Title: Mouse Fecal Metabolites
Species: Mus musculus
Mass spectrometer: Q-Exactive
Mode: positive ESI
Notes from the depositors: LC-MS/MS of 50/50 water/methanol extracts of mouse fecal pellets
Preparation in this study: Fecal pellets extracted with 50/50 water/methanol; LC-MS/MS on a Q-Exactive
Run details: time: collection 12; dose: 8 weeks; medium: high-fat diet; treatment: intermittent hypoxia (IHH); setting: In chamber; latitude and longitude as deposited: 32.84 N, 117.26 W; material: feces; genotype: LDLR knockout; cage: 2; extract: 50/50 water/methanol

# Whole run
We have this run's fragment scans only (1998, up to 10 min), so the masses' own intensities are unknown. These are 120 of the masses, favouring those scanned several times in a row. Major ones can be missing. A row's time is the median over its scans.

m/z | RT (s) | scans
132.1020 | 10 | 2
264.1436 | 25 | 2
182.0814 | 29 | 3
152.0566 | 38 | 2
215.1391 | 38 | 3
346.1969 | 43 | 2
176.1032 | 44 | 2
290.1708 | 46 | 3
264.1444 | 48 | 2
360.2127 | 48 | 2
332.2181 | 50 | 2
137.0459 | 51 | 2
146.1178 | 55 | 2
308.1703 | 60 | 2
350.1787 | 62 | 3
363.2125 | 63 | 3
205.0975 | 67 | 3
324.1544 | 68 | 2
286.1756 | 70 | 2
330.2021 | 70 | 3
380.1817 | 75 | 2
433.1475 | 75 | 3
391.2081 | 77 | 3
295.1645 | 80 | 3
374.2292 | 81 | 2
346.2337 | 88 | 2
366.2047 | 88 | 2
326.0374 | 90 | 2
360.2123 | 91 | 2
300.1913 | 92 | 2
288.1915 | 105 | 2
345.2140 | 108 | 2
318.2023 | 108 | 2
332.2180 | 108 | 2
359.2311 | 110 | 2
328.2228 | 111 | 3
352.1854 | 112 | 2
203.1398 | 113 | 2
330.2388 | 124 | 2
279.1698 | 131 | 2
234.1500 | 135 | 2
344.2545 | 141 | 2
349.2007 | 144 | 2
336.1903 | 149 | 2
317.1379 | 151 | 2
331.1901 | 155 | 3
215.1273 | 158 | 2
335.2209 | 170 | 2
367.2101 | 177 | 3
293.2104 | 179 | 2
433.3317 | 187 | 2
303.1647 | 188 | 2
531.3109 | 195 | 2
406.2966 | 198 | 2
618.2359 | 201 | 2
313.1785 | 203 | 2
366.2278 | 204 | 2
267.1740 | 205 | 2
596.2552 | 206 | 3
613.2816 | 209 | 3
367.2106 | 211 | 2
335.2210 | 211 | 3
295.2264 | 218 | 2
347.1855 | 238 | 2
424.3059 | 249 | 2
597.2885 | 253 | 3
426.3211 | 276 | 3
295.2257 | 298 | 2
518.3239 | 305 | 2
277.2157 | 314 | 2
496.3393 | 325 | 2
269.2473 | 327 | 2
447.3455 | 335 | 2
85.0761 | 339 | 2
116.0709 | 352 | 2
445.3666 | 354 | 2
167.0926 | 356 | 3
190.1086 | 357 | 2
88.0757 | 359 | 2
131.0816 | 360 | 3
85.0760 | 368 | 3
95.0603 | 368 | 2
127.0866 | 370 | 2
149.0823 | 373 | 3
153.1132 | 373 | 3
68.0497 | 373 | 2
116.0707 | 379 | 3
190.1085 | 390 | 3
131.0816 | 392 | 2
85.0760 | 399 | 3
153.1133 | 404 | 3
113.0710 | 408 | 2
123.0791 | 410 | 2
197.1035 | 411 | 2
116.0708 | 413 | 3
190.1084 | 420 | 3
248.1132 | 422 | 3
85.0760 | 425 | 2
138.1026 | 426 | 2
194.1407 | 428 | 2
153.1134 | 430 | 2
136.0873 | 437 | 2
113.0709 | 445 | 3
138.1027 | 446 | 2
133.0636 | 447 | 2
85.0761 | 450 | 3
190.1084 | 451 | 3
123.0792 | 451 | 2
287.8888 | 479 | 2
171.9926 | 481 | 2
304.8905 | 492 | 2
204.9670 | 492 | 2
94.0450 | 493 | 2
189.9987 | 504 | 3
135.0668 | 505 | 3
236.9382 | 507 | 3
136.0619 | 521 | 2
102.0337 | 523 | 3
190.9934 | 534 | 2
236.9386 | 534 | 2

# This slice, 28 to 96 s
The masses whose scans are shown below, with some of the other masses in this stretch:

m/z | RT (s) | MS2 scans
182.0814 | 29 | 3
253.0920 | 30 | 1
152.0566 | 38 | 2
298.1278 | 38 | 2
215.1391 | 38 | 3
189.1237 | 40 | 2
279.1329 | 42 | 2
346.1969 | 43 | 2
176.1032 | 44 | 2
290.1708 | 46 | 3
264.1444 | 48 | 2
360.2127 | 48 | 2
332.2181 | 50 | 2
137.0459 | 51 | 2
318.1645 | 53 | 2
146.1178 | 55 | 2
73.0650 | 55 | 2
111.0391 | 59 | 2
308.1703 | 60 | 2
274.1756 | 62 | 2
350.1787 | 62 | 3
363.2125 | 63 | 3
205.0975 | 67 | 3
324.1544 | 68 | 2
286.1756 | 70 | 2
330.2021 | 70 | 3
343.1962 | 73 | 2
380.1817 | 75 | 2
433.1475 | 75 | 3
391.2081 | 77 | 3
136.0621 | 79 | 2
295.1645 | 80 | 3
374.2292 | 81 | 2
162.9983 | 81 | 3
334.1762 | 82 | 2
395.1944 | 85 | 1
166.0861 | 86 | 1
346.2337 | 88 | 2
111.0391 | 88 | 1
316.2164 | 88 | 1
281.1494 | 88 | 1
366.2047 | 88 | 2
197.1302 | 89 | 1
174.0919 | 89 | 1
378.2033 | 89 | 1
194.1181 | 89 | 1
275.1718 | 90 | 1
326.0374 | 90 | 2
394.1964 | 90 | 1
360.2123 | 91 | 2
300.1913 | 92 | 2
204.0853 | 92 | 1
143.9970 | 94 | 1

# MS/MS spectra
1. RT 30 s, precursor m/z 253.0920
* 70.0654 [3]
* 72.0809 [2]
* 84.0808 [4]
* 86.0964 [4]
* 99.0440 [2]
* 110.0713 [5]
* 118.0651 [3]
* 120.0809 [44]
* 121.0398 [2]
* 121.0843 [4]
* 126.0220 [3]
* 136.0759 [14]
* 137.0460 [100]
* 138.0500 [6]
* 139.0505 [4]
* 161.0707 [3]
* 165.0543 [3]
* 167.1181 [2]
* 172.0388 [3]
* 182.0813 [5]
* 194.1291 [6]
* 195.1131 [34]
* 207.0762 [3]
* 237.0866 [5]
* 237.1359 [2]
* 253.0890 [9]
Likely formula C10H12N4O4 ([M+H]+, ion C10H13N4O4+). Estimated probability 0.98. Likely class: Purine nucleosides.
Peak assignments: 110.0713 C5H8N3+; 120.0809 C8H10N+; 136.0759 C8H10NO+; 137.0460 C5H5N4O+; 182.0813 C9H12NO3+ loss of CHN3O

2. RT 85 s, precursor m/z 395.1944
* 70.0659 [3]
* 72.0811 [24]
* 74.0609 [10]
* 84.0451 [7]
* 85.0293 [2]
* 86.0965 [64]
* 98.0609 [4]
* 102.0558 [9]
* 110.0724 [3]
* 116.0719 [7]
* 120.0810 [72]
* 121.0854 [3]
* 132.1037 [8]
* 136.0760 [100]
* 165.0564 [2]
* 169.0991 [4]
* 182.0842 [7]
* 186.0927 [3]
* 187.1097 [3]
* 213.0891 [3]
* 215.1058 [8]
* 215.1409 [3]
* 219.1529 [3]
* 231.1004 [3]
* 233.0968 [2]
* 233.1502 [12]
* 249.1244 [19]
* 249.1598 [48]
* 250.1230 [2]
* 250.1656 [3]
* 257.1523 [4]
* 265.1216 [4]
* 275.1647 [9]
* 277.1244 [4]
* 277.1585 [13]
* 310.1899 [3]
Likely formula C18H26N4O6 ([M+H]+, ion C18H27N4O6+). Estimated probability 0.75.
Peak assignments: 72.0811 C4H10N+; 74.0609 C3H8NO+; 84.0451 C4H6NO+; 86.0965 C5H12N+; 102.0558 C4H8NO2+; 120.0810 C8H10N+; 136.0760 C8H10NO+; 215.1058 C14H15O2+; 233.1502 C10H21N2O4+; 249.1244 C13H17N2O3+; 249.1598 C14H21N2O2+

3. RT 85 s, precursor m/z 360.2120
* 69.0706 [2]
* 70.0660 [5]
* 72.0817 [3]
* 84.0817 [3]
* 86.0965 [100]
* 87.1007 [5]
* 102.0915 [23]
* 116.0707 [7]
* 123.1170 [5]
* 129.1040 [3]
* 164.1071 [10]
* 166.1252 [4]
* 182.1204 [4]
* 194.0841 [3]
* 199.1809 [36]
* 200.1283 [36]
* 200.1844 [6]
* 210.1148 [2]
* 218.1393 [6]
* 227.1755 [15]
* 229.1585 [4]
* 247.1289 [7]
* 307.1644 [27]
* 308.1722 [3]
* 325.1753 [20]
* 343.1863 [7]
[M+H]+ of C16H29N3O6; a weak lead is Leu-Leu-Asp, CC(C)CC(N)C(=O)NC(CC(C)C)C(=O)NC(CC(=O)O)C(=O)O or something close to it. Estimated probability 0.51.
Peak assignments: 70.0660 C4H8N+; 86.0965 C5H12N+; 102.0915 C5H12NO+; 116.0707 C5H10NO2+; 123.1170 C9H15+; 164.1071 C10H14NO+; 199.1809 C11H23N2O+; 200.1283 C10H18NO3+; 218.1393 C10H20NO4+; 227.1755 C12H23N2O2+; 247.1289 C10H19N2O5+; 307.1644 C16H23N2O4+ loss of 2 H2O + NH3; 325.1753 C16H25N2O5+ loss of H2O + NH3; 343.1863 C16H27N2O6+ loss of NH3
Ranked candidates for C16H29N3O6 [M+H]+: Leu-Leu-Asp, CC(C)CC(N)C(=O)NC(CC(C)C)C(=O)NC(CC(=O)O)C(=O)O 0.30; Leu-Ile-Asp, CCC(C)C(NC(=O)C(N)CC(C)C)C(=O)NC(CC(=O)O)C(=O)O 0.07; Ile-Leu-Asp, CCC(C)C(N)C(=O)NC(CC(C)C)C(=O)NC(CC(=O)O)C(=O)O 0.05; Ile-Ile-Asp, CCC(C)C(N)C(=O)NC(C(=O)NC(CC(=O)O)C(=O)O)C(C)CC 0.05; other 0.53

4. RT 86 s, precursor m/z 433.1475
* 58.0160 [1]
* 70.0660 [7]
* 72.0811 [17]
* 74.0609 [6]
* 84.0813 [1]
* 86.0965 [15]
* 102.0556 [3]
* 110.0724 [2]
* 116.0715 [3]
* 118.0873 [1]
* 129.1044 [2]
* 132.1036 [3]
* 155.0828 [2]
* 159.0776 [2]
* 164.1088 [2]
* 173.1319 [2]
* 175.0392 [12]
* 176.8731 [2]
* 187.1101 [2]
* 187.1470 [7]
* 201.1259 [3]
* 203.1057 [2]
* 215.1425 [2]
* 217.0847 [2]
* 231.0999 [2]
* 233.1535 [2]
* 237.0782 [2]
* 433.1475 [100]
Best ion formula, uncertain: C18H26KN4O6+. This ion alone may not settle the call. Estimated probability 0.71.
Peak assignments: 70.0660 C4H8N+; 72.0811 C4H10N+; 74.0609 C3H8NO+; 84.0813 C5H10N+; 86.0965 C5H12N+; 102.0556 C4H8NO2+; 116.0715 C5H10NO2+; 118.0873 C5H12NO2+; 155.0828 C7H16KO+; 159.0776 C6H11N2O3+; 173.1319 C13H17+; 187.1101 C11H13N3+•; 187.1470 C14H19+; 201.1259 C12H15N3+•; 215.1425 C15H19O+; 233.1535 C15H21O2+; 433.1475 C18H26KN4O6+ (precursor)

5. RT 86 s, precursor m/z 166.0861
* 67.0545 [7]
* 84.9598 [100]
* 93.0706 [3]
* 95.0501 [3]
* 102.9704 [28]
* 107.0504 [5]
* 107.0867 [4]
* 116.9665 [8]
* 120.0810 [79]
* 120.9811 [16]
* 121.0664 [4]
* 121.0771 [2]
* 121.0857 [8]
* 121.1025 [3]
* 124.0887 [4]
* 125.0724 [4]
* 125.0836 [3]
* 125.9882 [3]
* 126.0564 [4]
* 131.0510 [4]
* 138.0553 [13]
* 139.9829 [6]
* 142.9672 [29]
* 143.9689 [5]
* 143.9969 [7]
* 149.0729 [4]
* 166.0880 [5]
The ion is C9H12NO2+. Some main peaks are unassigned, so the spectrum may be mixed.

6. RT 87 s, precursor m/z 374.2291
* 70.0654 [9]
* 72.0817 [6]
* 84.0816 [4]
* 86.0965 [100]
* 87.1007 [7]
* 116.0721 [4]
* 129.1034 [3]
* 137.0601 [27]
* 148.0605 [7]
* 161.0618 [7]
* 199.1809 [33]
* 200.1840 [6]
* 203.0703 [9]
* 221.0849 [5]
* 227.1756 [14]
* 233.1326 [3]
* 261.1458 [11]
[M+H]+ of C17H31N3O6; a weak lead is Ile-Ile-Glu, CCC(C)C(N)C(=O)NC(C(=O)NC(CCC(=O)O)C(=O)O)C(C)CC or something close to it. Estimated probability 0.51.
Peak assignments: 70.0654 C4H8N+; 72.0817 C4H10N+; 86.0965 C5H12N+; 137.0601 C8H9O2+; 148.0605 C5H10NO4+; 199.1809 C11H23N2O+; 203.0703 C12H11O3+; 227.1756 C12H23N2O2+; 261.1458 C11H21N2O5+
Ranked candidates for C17H31N3O6 [M+H]+: Ile-Ile-Glu, CCC(C)C(N)C(=O)NC(C(=O)NC(CCC(=O)O)C(=O)O)C(C)CC 0.16; Leu-Leu-Glu, CC(C)CC(N)C(=O)NC(CC(C)C)C(=O)NC(CCC(=O)O)C(=O)O 0.10; Ile-Leu-Glu, CCC(C)C(N)C(=O)NC(CC(C)C)C(=O)NC(CCC(=O)O)C(=O)O 0.07; Leu-Ile-Glu, CCC(C)C(NC(=O)C(N)CC(C)C)C(=O)NC(CCC(=O)O)C(=O)O 0.05; other 0.62

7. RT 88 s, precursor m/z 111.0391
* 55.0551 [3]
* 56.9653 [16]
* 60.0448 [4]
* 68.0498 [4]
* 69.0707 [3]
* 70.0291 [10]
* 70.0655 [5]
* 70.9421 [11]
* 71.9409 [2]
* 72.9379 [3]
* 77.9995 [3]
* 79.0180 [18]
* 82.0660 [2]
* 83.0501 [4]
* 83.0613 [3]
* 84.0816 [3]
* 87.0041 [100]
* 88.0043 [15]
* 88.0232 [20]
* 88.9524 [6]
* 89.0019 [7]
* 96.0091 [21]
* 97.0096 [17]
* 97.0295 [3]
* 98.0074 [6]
No confident match or formula.

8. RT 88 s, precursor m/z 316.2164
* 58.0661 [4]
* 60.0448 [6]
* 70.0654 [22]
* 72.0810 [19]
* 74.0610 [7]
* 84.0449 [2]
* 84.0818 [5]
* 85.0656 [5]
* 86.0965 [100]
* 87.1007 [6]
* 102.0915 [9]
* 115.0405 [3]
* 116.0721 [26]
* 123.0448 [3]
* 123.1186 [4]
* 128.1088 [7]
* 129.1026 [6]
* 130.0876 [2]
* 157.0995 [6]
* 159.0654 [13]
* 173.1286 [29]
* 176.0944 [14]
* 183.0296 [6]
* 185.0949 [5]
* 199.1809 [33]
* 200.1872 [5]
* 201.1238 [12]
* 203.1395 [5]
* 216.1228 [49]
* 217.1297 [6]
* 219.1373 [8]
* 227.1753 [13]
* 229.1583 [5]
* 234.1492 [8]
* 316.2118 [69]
By mass alone: 86.0965 C5H12N+, 84.0818 C5H10N+, 74.0610 C3H8NO+, 72.0810 C4H10N+, 70.0654 C4H8N+, 60.0448 C2H6NO+.

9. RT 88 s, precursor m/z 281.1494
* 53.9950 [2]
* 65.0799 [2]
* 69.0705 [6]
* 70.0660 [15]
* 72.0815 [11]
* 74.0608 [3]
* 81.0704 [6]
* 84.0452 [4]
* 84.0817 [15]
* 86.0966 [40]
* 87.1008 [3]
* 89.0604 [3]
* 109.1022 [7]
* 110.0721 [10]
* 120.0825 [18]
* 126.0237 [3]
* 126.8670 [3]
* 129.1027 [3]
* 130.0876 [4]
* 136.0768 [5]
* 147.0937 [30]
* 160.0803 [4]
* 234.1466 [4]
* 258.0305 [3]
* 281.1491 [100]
Likely formula C14H20N2O4 ([M+H]+, ion C14H21N2O4+). Estimated probability 0.90. Likely class: Carboxylic acids and derivatives.
Peak assignments: 69.0705 C5H9+; 70.0660 C4H8N+; 72.0815 C4H10N+; 74.0608 C3H8NO+; 81.0704 C6H9+; 84.0452 C4H6NO+; 84.0817 C5H10N+; 86.0966 C5H12N+; 109.1022 C8H13+; 129.1027 C6H13N2O+; 136.0768 C8H10NO+; 281.1491 C14H21N2O4+ (precursor)

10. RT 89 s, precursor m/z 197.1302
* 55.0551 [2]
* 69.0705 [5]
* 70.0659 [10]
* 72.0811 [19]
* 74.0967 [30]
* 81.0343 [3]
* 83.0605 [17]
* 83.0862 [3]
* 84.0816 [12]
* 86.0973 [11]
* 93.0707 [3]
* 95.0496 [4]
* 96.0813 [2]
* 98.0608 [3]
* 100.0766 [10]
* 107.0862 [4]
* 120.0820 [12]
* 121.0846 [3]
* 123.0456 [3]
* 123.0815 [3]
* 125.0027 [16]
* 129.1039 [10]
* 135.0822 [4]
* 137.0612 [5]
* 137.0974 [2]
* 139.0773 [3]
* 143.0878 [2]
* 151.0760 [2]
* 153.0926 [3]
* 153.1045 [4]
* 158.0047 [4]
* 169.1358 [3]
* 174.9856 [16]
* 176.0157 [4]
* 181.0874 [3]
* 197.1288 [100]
Likely formula C10H16N2O2 ([M+H]+, ion C10H17N2O2+). Estimated probability 0.70.
Peak assignments: 55.0551 C4H7+; 69.0705 C5H9+; 70.0659 C4H8N+; 72.0811 C4H10N+; 74.0967 C4H12N+; 81.0343 C5H5O+; 83.0605 C4H7N2+; 83.0862 C6H11+; 84.0816 C5H10N+; 86.0973 C5H12N+; 93.0707 C7H9+; 95.0496 C6H7O+; 96.0813 C6H10N+; 98.0608 C5H8NO+ loss of C5H9NO; 100.0766 C5H10NO+ loss of C5H7NO; 107.0862 C8H11+ loss of C2H6N2O2; 120.0820 C8H10N+ loss of C2H7NO2; 123.0815 C8H11O+ loss of C2H6N2O; 151.0760 C9H11O2+ loss of CH6N2; 197.1288 C10H17N2O2+ (precursor)

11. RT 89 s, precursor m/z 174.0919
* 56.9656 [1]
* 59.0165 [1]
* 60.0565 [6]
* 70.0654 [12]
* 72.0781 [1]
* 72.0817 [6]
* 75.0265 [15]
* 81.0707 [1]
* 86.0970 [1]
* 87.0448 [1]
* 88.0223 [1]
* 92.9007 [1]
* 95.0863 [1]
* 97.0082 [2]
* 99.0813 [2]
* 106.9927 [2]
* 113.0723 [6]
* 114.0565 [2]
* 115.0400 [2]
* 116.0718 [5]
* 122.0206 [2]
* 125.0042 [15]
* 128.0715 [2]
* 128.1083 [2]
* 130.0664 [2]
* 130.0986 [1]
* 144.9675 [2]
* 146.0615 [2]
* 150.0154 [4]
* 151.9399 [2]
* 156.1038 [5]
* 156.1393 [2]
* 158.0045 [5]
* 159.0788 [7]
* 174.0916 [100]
Best ion formula, uncertain: C11H12NO+. This spectrum alone may not be enough to confirm it.

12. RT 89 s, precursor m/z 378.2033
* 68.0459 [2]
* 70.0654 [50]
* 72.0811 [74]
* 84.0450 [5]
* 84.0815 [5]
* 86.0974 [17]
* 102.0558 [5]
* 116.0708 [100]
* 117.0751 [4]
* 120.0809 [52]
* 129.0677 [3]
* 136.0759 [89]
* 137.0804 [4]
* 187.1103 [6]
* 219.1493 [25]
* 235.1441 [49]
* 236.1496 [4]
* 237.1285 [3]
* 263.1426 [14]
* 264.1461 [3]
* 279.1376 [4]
Likely formula C19H27N3O5 ([M+H]+, ion C19H28N3O5+). Estimated probability 0.96. Likely class: Carboxylic acids and derivatives.
Peak assignments: 70.0654 C4H8N+; 72.0811 C4H10N+; 84.0450 C4H6NO+; 84.0815 C5H10N+; 86.0974 C5H12N+; 102.0558 C4H8NO2+; 116.0708 C5H10NO2+; 120.0809 C8H10N+; 136.0759 C8H10NO+; 219.1493 C13H19N2O+; 235.1441 C13H19N2O2+; 263.1426 C17H17N3+•
Ranked candidates for C19H27N3O5 [M+H]+: Val-Tyr-Pro, CC(C)C(N)C(=O)NC(Cc1ccc(O)cc1)C(=O)N1CCCC1C(=O)O 0.27; Tyr-Val-Pro, CC(C)C(NC(=O)C(N)Cc1ccc(O)cc1)C(=O)N1CCCC1C(=O)O 0.20; other 0.53

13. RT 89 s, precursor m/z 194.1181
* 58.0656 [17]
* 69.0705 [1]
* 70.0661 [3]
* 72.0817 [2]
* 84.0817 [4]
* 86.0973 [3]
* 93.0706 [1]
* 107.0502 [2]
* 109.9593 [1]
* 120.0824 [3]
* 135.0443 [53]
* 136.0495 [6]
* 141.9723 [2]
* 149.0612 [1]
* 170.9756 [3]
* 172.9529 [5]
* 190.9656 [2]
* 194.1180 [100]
[M]+ of C11H16NO2; a weak lead is (4-carboxyphenyl)methyl-trimethylazanium, C[N+](C)(C)Cc1ccc(C(=O)O)cc1 or something close to it. Estimated probability 0.51.
Peak assignments: 58.0656 C3H8N+; 70.0661 C4H8N+; 72.0817 C4H10N+; 84.0817 C5H10N+; 86.0973 C5H12N+; 107.0502 C7H7O+ loss of C4H9NO; 135.0443 C8H7O2+ loss of C3H9N; 194.1180 C11H16NO2+ (precursor)
Ranked candidates for C11H16NO2 [M]+: (4-carboxyphenyl)methyl-trimethylazanium, C[N+](C)(C)Cc1ccc(C(=O)O)cc1 0.48; (3-carboxyphenyl)methyl-trimethylazanium, C[N+](C)(C)Cc1cccc(C(=O)O)c1 0.06; other 0.46

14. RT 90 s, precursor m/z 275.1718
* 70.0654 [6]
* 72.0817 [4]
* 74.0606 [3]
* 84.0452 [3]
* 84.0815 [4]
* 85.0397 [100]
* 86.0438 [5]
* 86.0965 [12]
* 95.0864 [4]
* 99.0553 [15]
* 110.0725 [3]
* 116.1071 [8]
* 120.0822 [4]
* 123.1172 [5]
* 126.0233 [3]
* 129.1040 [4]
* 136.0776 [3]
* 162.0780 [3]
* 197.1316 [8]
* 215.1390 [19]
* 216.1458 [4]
By mass alone: 123.1172 C9H15+, 99.0553 C4H7N2O+, 86.0965 C5H12N+, 85.0397 C3H5N2O+, 70.0654 C4H8N+. Formula candidates: C11H23N4O4+, score 0.15.

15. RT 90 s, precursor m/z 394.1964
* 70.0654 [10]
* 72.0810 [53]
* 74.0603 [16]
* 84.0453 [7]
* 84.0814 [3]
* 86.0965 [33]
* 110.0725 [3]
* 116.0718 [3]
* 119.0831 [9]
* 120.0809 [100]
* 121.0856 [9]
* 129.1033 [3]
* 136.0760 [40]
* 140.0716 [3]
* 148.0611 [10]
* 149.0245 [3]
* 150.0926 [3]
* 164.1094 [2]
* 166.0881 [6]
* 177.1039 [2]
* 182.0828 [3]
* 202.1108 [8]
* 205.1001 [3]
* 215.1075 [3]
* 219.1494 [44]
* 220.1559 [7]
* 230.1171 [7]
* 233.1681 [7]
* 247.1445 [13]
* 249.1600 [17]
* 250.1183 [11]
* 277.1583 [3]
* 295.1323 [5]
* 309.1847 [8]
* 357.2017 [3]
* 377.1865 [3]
[M+H]+ of C19H27N3O6; a weak lead is Val-Phe-Glu, CC(C)C(N)C(=O)NC(Cc1ccccc1)C(=O)NC(CCC(=O)O)C(=O)O or something close to it. Estimated probability 0.54.
Peak assignments: 70.0654 C4H8N+; 72.0810 C4H10N+; 74.0603 C3H8NO+; 84.0453 C4H6NO+; 86.0965 C5H12N+; 120.0809 C8H10N+; 136.0760 C8H10NO+; 148.0611 C5H10NO4+; 219.1494 C13H19N2O+; 220.1559 C10H22NO4+; 230.1171 C14H16NO2+; 247.1445 C14H19N2O2+; 249.1600 C14H21N2O2+; 250.1183 C12H16N3O3+

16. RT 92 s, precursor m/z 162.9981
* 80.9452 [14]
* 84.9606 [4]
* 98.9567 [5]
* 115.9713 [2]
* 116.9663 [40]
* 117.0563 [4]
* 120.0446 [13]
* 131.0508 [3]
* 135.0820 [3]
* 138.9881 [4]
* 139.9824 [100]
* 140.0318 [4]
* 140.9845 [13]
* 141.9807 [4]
Reads as inorganic or metal-containing ion. Estimated probability 0.80.

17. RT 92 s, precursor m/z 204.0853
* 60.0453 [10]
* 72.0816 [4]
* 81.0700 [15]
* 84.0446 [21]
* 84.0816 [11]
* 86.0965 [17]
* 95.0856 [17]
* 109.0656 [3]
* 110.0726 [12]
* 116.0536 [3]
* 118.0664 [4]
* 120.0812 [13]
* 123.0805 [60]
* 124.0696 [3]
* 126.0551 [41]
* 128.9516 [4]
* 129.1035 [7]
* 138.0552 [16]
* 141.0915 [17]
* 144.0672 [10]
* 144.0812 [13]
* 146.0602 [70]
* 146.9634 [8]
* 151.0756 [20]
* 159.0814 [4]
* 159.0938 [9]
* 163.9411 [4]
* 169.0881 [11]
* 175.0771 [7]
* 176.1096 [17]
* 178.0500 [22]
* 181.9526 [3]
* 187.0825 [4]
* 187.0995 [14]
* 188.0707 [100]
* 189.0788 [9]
Best ion formula, uncertain: C8H14NO5+. Some main peaks are unassigned, so the spectrum may be mixed.

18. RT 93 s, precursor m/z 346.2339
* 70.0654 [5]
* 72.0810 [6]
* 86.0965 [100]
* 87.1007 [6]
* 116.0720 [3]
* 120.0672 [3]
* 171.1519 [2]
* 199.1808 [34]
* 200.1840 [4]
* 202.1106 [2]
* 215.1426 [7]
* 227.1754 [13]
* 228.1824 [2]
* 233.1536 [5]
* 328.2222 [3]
[M+H]+ of C16H31N3O5; a weak lead is Leu-Leu-Thr, CC(C)CC(N)C(=O)NC(CC(C)C)C(=O)NC(C(=O)O)C(C)O or something close to it. Estimated probability 0.51. Likely class: Polypeptides.
Peak assignments: 70.0654 C4H8N+; 72.0810 C4H10N+; 86.0965 C5H12N+; 199.1808 C11H23N2O+; 215.1426 C15H19O+; 227.1754 C12H23N2O2+; 233.1536 C15H21O2+

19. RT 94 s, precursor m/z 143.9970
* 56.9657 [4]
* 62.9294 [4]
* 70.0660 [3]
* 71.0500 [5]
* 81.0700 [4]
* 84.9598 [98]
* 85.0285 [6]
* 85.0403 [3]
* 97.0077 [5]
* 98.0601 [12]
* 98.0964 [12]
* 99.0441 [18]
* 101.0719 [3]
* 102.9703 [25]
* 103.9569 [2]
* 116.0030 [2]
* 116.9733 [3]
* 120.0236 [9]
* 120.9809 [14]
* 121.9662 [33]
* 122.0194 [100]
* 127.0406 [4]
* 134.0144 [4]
Reads as inorganic or metal-containing ion. This scan alone may not settle the call. Estimated probability 0.76.

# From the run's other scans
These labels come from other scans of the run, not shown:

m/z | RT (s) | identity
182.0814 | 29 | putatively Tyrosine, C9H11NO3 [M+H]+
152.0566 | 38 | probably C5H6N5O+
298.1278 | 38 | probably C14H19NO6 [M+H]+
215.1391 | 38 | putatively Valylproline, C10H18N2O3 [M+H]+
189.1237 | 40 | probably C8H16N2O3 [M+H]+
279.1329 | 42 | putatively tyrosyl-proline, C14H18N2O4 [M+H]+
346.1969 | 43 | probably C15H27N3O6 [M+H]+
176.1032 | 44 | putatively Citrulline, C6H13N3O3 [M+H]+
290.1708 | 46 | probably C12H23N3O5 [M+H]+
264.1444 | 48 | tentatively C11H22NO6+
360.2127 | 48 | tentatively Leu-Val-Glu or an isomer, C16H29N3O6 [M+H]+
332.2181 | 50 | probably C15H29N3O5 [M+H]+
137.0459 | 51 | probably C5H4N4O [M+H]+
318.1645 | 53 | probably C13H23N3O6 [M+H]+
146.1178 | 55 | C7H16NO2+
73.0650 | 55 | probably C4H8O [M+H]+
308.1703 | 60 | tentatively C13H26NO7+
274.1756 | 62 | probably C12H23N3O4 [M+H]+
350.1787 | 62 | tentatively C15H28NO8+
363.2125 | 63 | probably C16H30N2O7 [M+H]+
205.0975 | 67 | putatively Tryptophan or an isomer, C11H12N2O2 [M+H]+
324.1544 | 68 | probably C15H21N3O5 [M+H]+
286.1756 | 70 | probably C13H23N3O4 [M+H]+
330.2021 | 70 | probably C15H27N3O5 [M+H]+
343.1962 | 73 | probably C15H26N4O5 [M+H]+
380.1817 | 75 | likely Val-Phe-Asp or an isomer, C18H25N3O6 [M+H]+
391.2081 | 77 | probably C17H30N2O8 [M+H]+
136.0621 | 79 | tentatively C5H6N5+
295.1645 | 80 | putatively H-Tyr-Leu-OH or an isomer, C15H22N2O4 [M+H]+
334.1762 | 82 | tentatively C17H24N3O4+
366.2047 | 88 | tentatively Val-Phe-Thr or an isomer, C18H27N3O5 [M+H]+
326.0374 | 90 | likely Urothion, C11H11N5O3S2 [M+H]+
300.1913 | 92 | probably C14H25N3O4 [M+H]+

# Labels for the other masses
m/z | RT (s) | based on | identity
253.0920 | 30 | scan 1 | probably C10H12N4O4 [M+H]+
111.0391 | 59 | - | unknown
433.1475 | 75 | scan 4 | tentatively C18H26KN4O6+
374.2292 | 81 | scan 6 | tentatively Ile-Ile-Glu or an isomer, C17H31N3O6 [M+H]+
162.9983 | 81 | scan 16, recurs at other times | probably an inorganic or metal-containing ion (perhaps background, or a peak's tail)
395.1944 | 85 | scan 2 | probably C18H26N4O6 [M+H]+
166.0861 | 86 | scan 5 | probably C9H12NO2+ (the spectrum may be mixed)
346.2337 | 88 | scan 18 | tentatively Leu-Leu-Thr or an isomer, C16H31N3O5 [M+H]+
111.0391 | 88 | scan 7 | unknown
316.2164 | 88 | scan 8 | unknown
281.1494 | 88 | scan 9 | probably C14H20N2O4 [M+H]+
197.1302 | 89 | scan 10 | probably C10H16N2O2 [M+H]+
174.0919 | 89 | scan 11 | tentatively C11H12NO+
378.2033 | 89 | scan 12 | probably C19H27N3O5 [M+H]+
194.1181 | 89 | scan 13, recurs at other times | tentatively (4-carboxyphenyl)methyl-trimethylazanium or an isomer, C11H16NO2 [M]+, usually a lab contaminant (perhaps background, or a peak's tail)
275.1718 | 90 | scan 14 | unknown
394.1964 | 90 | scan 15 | tentatively Val-Phe-Glu or an isomer, C19H27N3O6 [M+H]+
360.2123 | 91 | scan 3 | tentatively Leu-Leu-Asp or an isomer, C16H29N3O6 [M+H]+
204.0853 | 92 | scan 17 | tentatively C8H14NO5+ (the spectrum may be mixed)
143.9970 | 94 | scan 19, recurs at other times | probably an inorganic or metal-containing ion (perhaps background, or a peak's tail)